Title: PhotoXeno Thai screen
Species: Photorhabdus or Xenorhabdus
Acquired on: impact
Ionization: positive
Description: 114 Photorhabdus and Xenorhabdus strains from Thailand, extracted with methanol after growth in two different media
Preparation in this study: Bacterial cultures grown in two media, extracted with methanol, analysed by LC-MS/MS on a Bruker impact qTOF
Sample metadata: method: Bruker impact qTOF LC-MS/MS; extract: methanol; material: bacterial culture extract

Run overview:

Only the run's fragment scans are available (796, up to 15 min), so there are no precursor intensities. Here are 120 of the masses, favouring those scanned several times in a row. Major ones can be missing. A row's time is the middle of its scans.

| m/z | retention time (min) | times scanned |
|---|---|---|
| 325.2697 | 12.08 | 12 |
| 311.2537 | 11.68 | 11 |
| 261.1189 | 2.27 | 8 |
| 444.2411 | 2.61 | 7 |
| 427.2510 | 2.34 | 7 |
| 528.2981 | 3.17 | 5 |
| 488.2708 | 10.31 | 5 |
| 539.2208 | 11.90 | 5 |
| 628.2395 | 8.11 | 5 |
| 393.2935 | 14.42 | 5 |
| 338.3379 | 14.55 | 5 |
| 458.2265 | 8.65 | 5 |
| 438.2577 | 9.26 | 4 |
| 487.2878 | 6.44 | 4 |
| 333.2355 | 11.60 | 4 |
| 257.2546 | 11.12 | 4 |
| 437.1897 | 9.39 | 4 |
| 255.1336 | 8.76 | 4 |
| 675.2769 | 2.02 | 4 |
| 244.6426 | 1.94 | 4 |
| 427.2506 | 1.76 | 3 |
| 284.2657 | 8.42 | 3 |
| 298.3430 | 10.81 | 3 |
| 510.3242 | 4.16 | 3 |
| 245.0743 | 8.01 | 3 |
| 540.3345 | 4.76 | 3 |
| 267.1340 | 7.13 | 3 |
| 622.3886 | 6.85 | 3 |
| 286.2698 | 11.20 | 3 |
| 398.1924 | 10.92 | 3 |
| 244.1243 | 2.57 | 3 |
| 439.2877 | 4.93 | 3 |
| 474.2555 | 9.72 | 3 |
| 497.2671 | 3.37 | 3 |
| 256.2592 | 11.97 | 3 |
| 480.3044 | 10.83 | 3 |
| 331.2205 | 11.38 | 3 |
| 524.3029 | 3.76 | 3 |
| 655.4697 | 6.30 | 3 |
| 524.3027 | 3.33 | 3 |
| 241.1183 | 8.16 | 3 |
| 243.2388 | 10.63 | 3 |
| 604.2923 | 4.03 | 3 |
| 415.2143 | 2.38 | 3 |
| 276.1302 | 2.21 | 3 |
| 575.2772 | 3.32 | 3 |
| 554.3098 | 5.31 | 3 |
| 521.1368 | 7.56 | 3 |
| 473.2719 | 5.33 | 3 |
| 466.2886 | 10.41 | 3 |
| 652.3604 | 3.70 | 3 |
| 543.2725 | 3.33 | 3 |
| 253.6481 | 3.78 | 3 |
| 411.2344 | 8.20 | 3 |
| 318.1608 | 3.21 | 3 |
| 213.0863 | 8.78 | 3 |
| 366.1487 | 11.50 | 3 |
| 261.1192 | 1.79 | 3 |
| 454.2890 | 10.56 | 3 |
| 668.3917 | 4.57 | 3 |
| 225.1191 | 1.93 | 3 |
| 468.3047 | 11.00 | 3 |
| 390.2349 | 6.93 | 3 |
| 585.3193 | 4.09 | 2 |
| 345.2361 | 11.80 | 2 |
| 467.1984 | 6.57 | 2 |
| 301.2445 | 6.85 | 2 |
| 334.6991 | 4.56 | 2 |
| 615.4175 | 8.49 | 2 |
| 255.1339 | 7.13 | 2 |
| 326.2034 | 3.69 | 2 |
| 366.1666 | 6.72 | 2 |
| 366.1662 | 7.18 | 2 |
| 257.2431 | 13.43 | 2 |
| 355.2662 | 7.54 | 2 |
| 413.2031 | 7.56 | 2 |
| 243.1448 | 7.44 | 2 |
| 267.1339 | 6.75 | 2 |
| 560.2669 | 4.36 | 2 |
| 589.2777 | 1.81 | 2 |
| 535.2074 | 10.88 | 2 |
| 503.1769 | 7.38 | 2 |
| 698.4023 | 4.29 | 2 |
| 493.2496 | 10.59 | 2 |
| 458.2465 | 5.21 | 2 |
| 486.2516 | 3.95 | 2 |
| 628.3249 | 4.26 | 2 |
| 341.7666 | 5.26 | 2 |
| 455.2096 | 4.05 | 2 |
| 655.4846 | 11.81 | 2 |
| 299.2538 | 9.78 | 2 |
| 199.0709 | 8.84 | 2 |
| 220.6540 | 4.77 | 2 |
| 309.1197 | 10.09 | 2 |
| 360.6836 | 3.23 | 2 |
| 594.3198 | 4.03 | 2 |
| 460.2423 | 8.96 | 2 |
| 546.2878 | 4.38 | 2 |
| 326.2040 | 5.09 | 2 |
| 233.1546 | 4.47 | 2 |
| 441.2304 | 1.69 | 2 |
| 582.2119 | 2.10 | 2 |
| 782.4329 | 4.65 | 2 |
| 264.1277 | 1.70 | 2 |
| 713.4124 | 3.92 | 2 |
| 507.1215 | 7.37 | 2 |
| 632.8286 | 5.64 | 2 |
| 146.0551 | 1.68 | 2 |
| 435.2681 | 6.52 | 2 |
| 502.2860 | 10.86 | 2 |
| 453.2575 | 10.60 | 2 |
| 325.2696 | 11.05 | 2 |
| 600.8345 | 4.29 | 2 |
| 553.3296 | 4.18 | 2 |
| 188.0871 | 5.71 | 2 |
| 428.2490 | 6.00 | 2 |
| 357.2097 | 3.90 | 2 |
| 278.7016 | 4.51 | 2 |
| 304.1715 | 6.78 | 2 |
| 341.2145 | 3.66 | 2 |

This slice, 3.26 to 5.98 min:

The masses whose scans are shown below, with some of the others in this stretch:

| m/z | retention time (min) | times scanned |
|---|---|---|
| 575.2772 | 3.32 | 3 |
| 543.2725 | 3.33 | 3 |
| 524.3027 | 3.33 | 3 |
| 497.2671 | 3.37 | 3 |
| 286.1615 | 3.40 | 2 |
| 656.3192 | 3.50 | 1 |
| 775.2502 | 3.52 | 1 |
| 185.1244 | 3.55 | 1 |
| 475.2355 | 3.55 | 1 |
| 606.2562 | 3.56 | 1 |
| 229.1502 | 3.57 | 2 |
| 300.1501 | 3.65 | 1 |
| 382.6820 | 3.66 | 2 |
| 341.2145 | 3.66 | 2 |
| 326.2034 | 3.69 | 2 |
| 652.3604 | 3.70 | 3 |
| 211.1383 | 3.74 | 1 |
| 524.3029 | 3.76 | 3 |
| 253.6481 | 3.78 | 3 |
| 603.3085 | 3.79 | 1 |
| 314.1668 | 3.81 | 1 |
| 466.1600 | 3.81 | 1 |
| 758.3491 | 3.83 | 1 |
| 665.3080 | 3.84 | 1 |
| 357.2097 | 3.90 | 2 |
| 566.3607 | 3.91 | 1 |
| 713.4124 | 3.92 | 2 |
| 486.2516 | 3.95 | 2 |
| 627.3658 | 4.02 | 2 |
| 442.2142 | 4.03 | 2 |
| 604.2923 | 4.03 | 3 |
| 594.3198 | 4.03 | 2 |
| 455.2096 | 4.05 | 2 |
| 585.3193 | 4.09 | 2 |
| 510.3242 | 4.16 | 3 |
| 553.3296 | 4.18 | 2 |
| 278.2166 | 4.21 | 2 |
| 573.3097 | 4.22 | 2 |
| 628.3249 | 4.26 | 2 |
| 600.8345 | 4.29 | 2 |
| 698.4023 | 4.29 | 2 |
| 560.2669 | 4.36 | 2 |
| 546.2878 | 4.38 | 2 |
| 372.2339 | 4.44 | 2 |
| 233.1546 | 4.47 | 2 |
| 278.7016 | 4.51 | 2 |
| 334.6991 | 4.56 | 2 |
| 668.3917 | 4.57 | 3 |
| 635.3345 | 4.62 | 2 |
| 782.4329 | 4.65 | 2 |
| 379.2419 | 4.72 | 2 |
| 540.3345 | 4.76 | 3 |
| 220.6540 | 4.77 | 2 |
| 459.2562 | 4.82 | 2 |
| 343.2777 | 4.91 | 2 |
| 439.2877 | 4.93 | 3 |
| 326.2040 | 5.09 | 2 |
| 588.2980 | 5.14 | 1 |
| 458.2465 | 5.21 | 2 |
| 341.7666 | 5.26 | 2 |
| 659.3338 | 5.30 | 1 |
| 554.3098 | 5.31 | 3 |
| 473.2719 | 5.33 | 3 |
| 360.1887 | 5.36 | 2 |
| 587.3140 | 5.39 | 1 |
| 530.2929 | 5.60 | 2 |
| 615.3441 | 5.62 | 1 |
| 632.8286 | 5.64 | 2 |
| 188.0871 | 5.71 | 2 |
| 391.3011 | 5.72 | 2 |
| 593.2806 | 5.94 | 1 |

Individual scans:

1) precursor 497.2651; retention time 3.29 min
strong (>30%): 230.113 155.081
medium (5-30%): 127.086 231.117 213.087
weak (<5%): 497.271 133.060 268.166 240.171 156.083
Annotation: [M+H]+ of C22H36N6O7; a weak lead is CCC(C)C(NC(=O)C1CCCN1C(=O)CN)C(=O)N1CCCC1C(=O)NC(CC(N)=O)C(=O)O or something close to it. Likely class: Polypeptides.
Peak assignments: 127.086 C6H11N2O+ | 133.060 C4H9N2O3+ | 155.081 C7H11N2O2+ | 230.113 C9H16N3O4+ | 497.271 C22H37N6O7+ precursor

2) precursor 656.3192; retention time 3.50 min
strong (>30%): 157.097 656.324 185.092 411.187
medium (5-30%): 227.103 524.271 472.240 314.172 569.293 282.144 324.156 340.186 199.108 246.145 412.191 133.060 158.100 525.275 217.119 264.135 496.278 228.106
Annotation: [M+H]+ of C28H45N7O11; a weak lead is CCC(C)C(NC(=O)C(CCC(=O)O)NC(=O)C1CCCN1C(=O)C1CCCN1C(=O)C(N)CO)C(=O)NC(CC(N)=O)C(=O)O or something close to it. Likely class: Polypeptides.
Peak assignments: 133.060 C4H9N2O3+ | 157.097 C7H13N2O2+ | 185.092 C8H13N2O3+ | 199.108 C9H15N2O3+ | 524.271 C24H38N5O8+ | 569.293 C25H41N6O9+ | 656.324 C28H46N7O11+ precursor
Ranked candidates for C28H45N7O11 [M+H]+: CCC(C)C(NC(=O)C(CCC(=O)O)NC(=O)C1CCCN1C(=O)C1CCCN1C(=O)C(N)CO)C(=O)NC(CC(N)=O)C(=O)O: 20% | something else: 80%

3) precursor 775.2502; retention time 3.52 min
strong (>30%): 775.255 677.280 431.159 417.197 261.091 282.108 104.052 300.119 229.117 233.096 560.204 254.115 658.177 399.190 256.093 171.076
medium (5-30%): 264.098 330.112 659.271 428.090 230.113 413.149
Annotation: Neutral losses: H3PO4 to 677.280.

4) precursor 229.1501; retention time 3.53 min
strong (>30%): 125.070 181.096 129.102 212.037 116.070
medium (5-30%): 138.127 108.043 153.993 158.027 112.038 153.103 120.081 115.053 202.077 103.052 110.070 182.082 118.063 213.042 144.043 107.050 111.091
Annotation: No confident match or formula.

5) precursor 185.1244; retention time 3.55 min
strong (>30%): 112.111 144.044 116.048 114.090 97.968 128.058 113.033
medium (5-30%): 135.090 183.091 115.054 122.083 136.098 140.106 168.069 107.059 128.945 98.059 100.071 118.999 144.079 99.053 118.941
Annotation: Fragments with one fitting formula: 112.111 C7H14N+.

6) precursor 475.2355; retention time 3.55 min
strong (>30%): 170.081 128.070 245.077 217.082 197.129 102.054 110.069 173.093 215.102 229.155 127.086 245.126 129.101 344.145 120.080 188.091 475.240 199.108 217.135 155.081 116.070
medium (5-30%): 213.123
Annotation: Likely formula C20H34N4O9 ([M+H]+, ion C20H35N4O9+). Likely class: Polypeptides. This scan alone may not settle the call.
Peak assignments: 102.054 C4H8NO2+ | 116.070 C5H10NO2+ | 127.086 C6H11N2O+ | 128.070 C6H10NO2+ | 129.101 C6H13N2O+ | 155.081 C7H11N2O2+ | 170.081 C8H12NO3+ | 173.093 C7H13N2O3+ | 188.091 C8H14NO4+ | 199.108 C9H15N2O3+ | 213.123 C10H17N2O3+ | 215.102 C9H15N2O4+ | 217.082 C8H13N2O5+ | 217.135 C13H17N2O+ | 245.126 C14H17N2O2+ | 475.240 C20H35N4O9+ precursor

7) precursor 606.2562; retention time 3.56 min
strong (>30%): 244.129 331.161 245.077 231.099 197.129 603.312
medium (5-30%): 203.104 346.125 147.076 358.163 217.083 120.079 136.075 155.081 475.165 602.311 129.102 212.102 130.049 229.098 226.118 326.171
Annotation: Likely formula C24H39N5O13 ([M+H]+, ion C24H40N5O13+). This scan alone may not settle the call.
Peak assignments: 129.102 C6H13N2O+ | 130.049 C5H8NO3+ | 136.075 C8H10NO+ | 147.076 C5H11N2O3+ | 155.081 C7H11N2O2+ | 197.129 C10H17N2O2+ | 203.104 C13H15O2+ | 212.102 C9H14N3O3+ | 226.118 C10H16N3O3+ | 346.125 C13H20N3O8+

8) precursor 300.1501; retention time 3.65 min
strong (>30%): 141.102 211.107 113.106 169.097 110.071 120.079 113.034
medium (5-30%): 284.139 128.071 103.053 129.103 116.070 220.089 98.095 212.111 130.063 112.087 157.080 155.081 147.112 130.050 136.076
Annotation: Fragments with one fitting formula: 116.070 C5H10NO2+, 113.106 C6H13N2+, 98.095 C6H12N+.

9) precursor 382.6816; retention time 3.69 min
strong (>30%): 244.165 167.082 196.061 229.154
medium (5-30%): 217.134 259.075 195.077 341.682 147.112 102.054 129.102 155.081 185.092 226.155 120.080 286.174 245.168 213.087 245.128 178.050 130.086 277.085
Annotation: Fragments with one fitting formula: 102.054 C4H8NO2+.

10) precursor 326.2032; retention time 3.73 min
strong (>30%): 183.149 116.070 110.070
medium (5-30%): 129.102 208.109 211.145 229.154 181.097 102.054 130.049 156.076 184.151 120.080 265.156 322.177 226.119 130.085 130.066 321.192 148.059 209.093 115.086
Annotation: Likely formula C16H27N3O4 ([M+H]+, ion C16H28N3O4+).
Peak assignments: 102.054 C4H8NO2+ | 110.070 C5H8N3+ | 115.086 C5H11N2O+ | 116.070 C5H10NO2+ | 129.102 C6H13N2O+ | 130.049 C5H8NO3+ | 130.066 C9H8N+ | 130.085 C6H12NO2+ | 148.059 C5H10NO4+ | 156.076 C6H10N3O2+ | 181.097 C9H13N2O2+ | 183.149 C10H19N2O+ | 209.093 C10H13N2O3+ | 211.145 C11H19N2O2+ | 229.154 C11H21N2O3+ | 265.156 C14H21N2O3+

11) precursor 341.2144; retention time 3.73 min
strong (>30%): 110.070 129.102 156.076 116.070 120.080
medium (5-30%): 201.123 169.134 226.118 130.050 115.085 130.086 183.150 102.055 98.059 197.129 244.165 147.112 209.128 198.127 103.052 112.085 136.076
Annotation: Best ion formula, uncertain: C16H29N4O4+.
Peak assignments: 98.059 C5H8NO+ | 102.055 C4H8NO2+ | 103.052 C8H7+ | 110.070 C5H8N3+ | 112.085 C5H10N3+ | 115.085 C5H11N2O+ | 116.070 C5H10NO2+ | 129.102 C6H13N2O+ | 130.050 C5H8NO3+ | 130.086 C6H12NO2+ | 136.076 C8H10NO+ | 147.112 C6H15N2O2+ | 156.076 C6H10N3O2+ | 169.134 C9H17N2O+ | 183.150 C10H19N2O+ | 198.127 C14H16N+ | 201.123 C9H17N2O3+ | 209.128 C11H17N2O2+ | 226.118 C10H16N3O3+ | 244.165 C11H22N3O3+
Ranked candidates for C16H28N4O4 [M+H]+: Pro-Lys-Pro, NCCCCC(NC(=O)C1CCCN1)C(=O)N1CCCC1C(=O)O: 19% | prolylprolyllysine, NCCCCC(NC(=O)C1CCCN1C(=O)C1CCCN1)C(=O)O: 4% | something else: 77%

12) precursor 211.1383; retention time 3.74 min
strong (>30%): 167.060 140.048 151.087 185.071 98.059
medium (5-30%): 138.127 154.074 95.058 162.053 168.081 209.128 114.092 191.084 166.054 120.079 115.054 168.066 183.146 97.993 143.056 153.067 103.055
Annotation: No confident match or formula.

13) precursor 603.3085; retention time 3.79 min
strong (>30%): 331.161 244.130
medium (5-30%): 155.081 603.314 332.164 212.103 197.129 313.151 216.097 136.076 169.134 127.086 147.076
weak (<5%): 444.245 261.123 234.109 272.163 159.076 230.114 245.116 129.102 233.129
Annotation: Likely formula C29H42N6O8 ([M+H]+, ion C29H43N6O8+).
Peak assignments: 127.086 C6H11N2O+ | 136.076 C8H10NO+ | 147.076 C5H11N2O3+ | 155.081 C7H11N2O2+ | 169.134 C9H17N2O+ | 197.129 C10H17N2O2+ | 212.103 C9H14N3O3+ | 216.097 C8H14N3O4+ | 603.314 C29H43N6O8+ precursor
Ranked candidates for C29H42N6O8 [M+H]+: CC(C)C(N)C(=O)N1CCCC1C(=O)NC(Cc1ccc(O)cc1)C(=O)N1CCCC1C(=O)NC(CCC(N)=O)C(=O)O: 43% | something else: 57%

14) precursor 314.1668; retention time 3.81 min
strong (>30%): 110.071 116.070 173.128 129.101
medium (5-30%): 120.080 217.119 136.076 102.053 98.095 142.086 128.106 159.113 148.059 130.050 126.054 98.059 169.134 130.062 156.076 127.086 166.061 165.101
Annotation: Fragments with one fitting formula: 116.070 C5H10NO2+, 102.053 C4H8NO2+, 98.095 C6H12N+.

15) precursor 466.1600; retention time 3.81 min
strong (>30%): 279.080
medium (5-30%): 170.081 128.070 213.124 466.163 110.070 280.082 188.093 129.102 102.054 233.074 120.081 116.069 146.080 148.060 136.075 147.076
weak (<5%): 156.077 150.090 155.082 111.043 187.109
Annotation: Fragments with one fitting formula: 116.069 C5H10NO2+, 102.054 C4H8NO2+. Formula candidates: C21H28N3O7S+, score 0.08.

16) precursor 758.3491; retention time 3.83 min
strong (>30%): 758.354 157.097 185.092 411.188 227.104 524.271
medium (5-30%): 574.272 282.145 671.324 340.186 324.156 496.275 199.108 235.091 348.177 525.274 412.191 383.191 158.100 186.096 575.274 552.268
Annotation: Best ion formula, uncertain: C32H52N7O14+.
Peak assignments: 157.097 C7H13N2O2+ | 185.092 C8H13N2O3+ | 199.108 C9H15N2O3+ | 671.324 C29H47N6O12+ | 758.354 C32H52N7O14+ precursor

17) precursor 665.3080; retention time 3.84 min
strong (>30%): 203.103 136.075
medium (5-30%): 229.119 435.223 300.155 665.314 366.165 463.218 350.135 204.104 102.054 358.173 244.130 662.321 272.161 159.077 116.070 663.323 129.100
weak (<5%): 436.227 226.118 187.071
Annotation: Likely formula C30H44N6O11 ([M+H]+, ion C30H45N6O11+).
Peak assignments: 102.054 C4H8NO2+ | 116.070 C5H10NO2+ | 136.075 C8H10NO+ | 159.077 C6H11N2O3+ | 226.118 C10H16N3O3+ | 665.314 C30H45N6O11+ precursor

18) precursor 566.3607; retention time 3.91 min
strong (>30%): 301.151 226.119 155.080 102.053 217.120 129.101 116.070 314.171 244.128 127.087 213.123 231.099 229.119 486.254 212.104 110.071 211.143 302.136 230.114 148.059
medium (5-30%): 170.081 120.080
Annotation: Fragments with one fitting formula: 116.070 C5H10NO2+, 102.053 C4H8NO2+.

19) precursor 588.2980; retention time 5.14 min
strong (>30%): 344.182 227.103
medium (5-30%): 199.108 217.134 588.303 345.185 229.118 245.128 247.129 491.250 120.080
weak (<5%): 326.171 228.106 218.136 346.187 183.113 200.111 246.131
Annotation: Likely formula C29H41N5O8 ([M+H]+, ion C29H42N5O8+). Likely class: Polypeptides.
Peak assignments: 199.108 C9H15N2O3+ | 217.134 C13H17N2O+ | 491.250 C24H35N4O7+ | 588.303 C29H42N5O8+ precursor
Ranked candidates for C29H41N5O8 [M+H]+: CC(C)C(NC(=O)C(CCC(=O)O)NC(=O)C1CCCN1C(=O)C(Cc1ccccc1)NC(=O)C1CCCN1)C(=O)O (in silico): 18% | CC(C)C(NC(=O)C(CCC(=O)O)NC(=O)C1CCCN1C(=O)C1CCCN1C(=O)C(N)Cc1ccccc1)C(=O)O (in silico): 3% | something else: 79%

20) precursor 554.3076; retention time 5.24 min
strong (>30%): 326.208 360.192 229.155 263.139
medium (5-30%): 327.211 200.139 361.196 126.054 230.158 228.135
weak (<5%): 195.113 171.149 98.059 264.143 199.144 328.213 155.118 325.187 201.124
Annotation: Likely formula C26H43N5O8 ([M+H]+, ion C26H44N5O8+). This scan alone may not settle the call.
Peak assignments: 126.054 C6H8NO2+ | 195.113 C10H15N2O2+ | 200.139 C9H18N3O2+
Ranked candidates for C26H43N5O8 [M+H]+: CCC(C)C(NC(=O)C1CCCN1C(=O)C1CCCN1C(=O)C(NC(=O)C(N)CC(=O)O)C(C)CC)C(=O)O (in silico): 7% | CCC(C)C(NC(=O)C(N)CC(=O)O)C(=O)N1CCCC1C(=O)N1CCCC1C(=O)NC(CC(C)C)C(=O)O (in silico): 3% | something else: 90%

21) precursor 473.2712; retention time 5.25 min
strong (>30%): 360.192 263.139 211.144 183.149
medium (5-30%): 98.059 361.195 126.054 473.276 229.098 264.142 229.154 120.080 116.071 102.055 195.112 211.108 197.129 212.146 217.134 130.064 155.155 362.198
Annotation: Likely formula C25H36N4O5 ([M+H]+, ion C25H37N4O5+). Likely class: Polypeptides.
Peak assignments: 98.059 C5H8NO+ | 102.055 C4H8NO2+ | 116.071 C5H10NO2+ | 126.054 C6H8NO2+ | 130.064 C9H8N+ | 155.155 C9H19N2+ | 183.149 C10H19N2O+ | 195.112 C10H15N2O2+ | 211.144 C11H19N2O2+ | 217.134 C13H17N2O+ | 229.154 C11H21N2O3+ | 473.276 C25H37N4O5+ precursor
Ranked candidates for C25H36N4O5 [M+H]+: CCC(C)C(N)C(=O)N1CCCC1C(=O)N1CCCC1C(=O)NC(Cc1ccccc1)C(=O)O (in silico): 6% | CC(C)CC(N)C(=O)N1CCCC1C(=O)N1CCCC1C(=O)NC(Cc1ccccc1)C(=O)O (in silico): 5% | something else: 89%

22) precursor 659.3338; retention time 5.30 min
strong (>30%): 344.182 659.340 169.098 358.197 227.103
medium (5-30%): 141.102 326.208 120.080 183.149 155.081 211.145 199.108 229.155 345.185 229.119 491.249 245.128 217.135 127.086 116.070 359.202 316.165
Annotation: Likely formula C32H46N6O9 ([M+H]+, ion C32H47N6O9+).
Peak assignments: 116.070 C5H10NO2+ | 127.086 C6H11N2O+ | 141.102 C7H13N2O+ | 155.081 C7H11N2O2+ | 169.098 C8H13N2O2+ | 183.149 C10H19N2O+ | 199.108 C9H15N2O3+ | 217.135 C13H17N2O+ | 245.128 C14H17N2O2+ | 659.340 C32H47N6O9+ precursor

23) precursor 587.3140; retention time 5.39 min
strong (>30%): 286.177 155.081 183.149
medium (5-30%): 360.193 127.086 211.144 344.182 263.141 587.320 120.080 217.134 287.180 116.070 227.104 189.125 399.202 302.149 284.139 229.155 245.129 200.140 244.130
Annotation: Likely formula C29H42N6O7 ([M+H]+, ion C29H43N6O7+). Likely class: Polypeptides.
Peak assignments: 116.070 C5H10NO2+ | 127.086 C6H11N2O+ | 155.081 C7H11N2O2+ | 183.149 C10H19N2O+ | 211.144 C11H19N2O2+ | 217.134 C13H17N2O+ | 587.320 C29H43N6O7+ precursor
Ranked candidates for C29H42N6O7 [M+H]+: CC(C)CC(NC(=O)C1CCCN1C(=O)C(Cc1ccccc1)NC(=O)C1CCCN1C(=O)CN)C(=O)NCC(=O)O (in silico): 9% | CCC(C)C(NC(=O)C1CCCN1C(=O)C(Cc1ccccc1)NC(=O)C1CCCN1C(=O)CN)C(=O)NCC(=O)O (in silico): 3% | something else: 88%

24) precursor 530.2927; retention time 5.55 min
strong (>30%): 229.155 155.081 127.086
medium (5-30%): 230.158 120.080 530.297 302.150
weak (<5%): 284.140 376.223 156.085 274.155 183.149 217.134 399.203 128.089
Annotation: Likely formula C27H39N5O6 ([M+H]+, ion C27H40N5O6+).
Peak assignments: 127.086 C6H11N2O+ | 155.081 C7H11N2O2+ | 302.150 C16H20N3O3+ | 530.297 C27H40N5O6+ precursor
Ranked candidates for C27H39N5O6 [M+H]+: CCC(C)C(NC(=O)C1CCCN1C(=O)C(Cc1ccccc1)NC(=O)C1CCCN1C(=O)CN)C(=O)O: 49% | CC(C)CC(NC(=O)C1CCCN1C(=O)C(Cc1ccccc1)NC(=O)C1CCCN1C(=O)CN)C(=O)O: 21% | something else: 30%

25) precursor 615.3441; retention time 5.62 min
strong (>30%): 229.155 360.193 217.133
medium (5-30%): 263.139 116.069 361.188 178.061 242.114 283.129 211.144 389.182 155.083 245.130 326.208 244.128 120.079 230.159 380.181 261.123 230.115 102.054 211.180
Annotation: Fragments with one fitting formula: 116.069 C5H10NO2+, 102.054 C4H8NO2+.

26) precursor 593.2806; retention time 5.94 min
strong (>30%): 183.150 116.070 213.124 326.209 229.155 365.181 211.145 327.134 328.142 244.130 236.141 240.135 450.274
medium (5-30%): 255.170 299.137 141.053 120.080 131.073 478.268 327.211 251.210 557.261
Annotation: Neutral losses: 2 H2O to 557.261. Fragments with one fitting formula: 116.070 C5H10NO2+. Formula candidates: C33H41N2O8+, score 0.24; C26H46N2O11P+, score 0.12.

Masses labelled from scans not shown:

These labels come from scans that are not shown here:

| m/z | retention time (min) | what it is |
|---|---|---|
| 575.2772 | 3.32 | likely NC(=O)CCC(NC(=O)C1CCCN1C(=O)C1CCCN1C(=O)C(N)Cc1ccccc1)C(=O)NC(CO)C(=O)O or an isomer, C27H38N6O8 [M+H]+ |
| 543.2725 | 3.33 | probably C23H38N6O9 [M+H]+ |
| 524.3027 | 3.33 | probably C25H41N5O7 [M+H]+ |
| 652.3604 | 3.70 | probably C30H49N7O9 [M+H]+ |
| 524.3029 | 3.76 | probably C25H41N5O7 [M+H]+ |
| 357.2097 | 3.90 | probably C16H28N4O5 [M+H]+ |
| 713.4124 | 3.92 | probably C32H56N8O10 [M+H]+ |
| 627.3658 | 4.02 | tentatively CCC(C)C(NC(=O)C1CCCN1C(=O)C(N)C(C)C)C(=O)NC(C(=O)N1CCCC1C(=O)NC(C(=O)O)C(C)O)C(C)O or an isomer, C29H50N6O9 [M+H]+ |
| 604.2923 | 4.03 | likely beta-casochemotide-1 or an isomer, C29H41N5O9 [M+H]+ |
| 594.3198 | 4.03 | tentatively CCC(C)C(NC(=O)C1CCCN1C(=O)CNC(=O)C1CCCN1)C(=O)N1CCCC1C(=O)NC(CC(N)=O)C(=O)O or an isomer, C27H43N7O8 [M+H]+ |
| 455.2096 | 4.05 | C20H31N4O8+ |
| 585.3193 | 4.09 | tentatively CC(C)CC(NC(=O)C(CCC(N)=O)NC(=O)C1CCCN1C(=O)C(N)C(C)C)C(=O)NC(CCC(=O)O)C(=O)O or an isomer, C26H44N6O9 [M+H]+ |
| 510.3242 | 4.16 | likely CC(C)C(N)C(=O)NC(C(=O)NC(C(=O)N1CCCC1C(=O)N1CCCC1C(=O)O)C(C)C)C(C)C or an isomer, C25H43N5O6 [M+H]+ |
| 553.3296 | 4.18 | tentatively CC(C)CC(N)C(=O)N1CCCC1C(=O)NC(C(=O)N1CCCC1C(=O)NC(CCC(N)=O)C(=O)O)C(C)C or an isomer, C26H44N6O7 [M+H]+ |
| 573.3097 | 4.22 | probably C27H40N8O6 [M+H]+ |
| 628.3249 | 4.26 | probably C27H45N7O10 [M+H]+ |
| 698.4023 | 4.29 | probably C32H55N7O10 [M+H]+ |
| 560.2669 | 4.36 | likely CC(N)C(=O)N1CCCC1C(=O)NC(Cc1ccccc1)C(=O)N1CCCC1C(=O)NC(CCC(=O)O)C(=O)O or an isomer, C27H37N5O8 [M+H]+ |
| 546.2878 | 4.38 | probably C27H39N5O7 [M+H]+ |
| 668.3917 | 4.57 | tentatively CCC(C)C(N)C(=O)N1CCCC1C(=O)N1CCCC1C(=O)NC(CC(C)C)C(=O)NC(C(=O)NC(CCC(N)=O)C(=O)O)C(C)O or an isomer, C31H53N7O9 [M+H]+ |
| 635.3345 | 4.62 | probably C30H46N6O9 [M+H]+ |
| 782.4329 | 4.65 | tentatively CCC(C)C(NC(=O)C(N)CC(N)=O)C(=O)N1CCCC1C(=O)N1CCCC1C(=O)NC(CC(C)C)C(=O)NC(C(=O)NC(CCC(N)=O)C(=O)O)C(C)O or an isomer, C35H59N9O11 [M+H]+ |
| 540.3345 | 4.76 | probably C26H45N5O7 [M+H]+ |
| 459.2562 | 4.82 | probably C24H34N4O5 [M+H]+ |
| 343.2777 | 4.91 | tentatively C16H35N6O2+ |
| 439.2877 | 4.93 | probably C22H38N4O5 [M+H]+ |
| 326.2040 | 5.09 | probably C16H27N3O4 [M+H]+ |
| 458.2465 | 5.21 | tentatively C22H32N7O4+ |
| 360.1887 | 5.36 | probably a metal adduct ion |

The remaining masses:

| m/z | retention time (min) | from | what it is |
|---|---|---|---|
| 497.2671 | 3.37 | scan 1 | tentatively CCC(C)C(NC(=O)C1CCCN1C(=O)CN)C(=O)N1CCCC1C(=O)NC(CC(N)=O)C(=O)O or an isomer, C22H36N6O7 [M+H]+ |
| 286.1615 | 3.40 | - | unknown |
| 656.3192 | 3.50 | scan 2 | tentatively CCC(C)C(NC(=O)C(CCC(=O)O)NC(=O)C1CCCN1C(=O)C1CCCN1C(=O)C(N)CO)C(=O)NC(CC(N)=O)C(=O)O or an isomer, C28H45N7O11 [M+H]+ |
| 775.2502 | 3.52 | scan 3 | unknown |
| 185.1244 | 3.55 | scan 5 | unknown |
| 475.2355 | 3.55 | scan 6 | probably C20H34N4O9 [M+H]+ |
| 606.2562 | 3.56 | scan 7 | probably C24H39N5O13 [M+H]+ |
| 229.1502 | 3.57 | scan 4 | unknown |
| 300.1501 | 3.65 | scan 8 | unknown |
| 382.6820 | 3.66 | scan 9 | unknown |
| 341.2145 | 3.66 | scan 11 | tentatively C16H29N4O4+ |
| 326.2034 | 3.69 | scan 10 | probably C16H27N3O4 [M+H]+ |
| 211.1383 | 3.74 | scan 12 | unknown |
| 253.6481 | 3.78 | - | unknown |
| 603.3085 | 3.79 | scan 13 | probably C29H42N6O8 [M+H]+ |
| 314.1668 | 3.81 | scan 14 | unknown |
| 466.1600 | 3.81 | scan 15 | unknown |
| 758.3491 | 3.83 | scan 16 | tentatively C32H52N7O14+ |
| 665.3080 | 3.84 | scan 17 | probably C30H44N6O11 [M+H]+ |
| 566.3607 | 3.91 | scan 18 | unknown |
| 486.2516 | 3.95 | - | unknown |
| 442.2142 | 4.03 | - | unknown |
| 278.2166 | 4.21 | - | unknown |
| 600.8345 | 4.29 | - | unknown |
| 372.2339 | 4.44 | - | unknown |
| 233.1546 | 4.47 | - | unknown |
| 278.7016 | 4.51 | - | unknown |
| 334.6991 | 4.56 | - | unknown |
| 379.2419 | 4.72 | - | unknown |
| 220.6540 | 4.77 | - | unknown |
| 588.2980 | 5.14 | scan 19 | probably C29H41N5O8 [M+H]+ |
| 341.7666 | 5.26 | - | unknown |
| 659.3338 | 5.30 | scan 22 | probably C32H46N6O9 [M+H]+ |
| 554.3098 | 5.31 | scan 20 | probably C26H43N5O8 [M+H]+ |
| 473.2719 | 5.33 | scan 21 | probably C25H36N4O5 [M+H]+ |
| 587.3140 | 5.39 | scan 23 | probably C29H42N6O7 [M+H]+ |
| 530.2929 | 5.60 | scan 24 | probably C27H39N5O6 [M+H]+ |
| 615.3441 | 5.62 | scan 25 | unknown |
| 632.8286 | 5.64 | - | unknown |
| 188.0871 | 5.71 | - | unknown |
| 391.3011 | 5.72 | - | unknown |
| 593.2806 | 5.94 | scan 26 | unknown |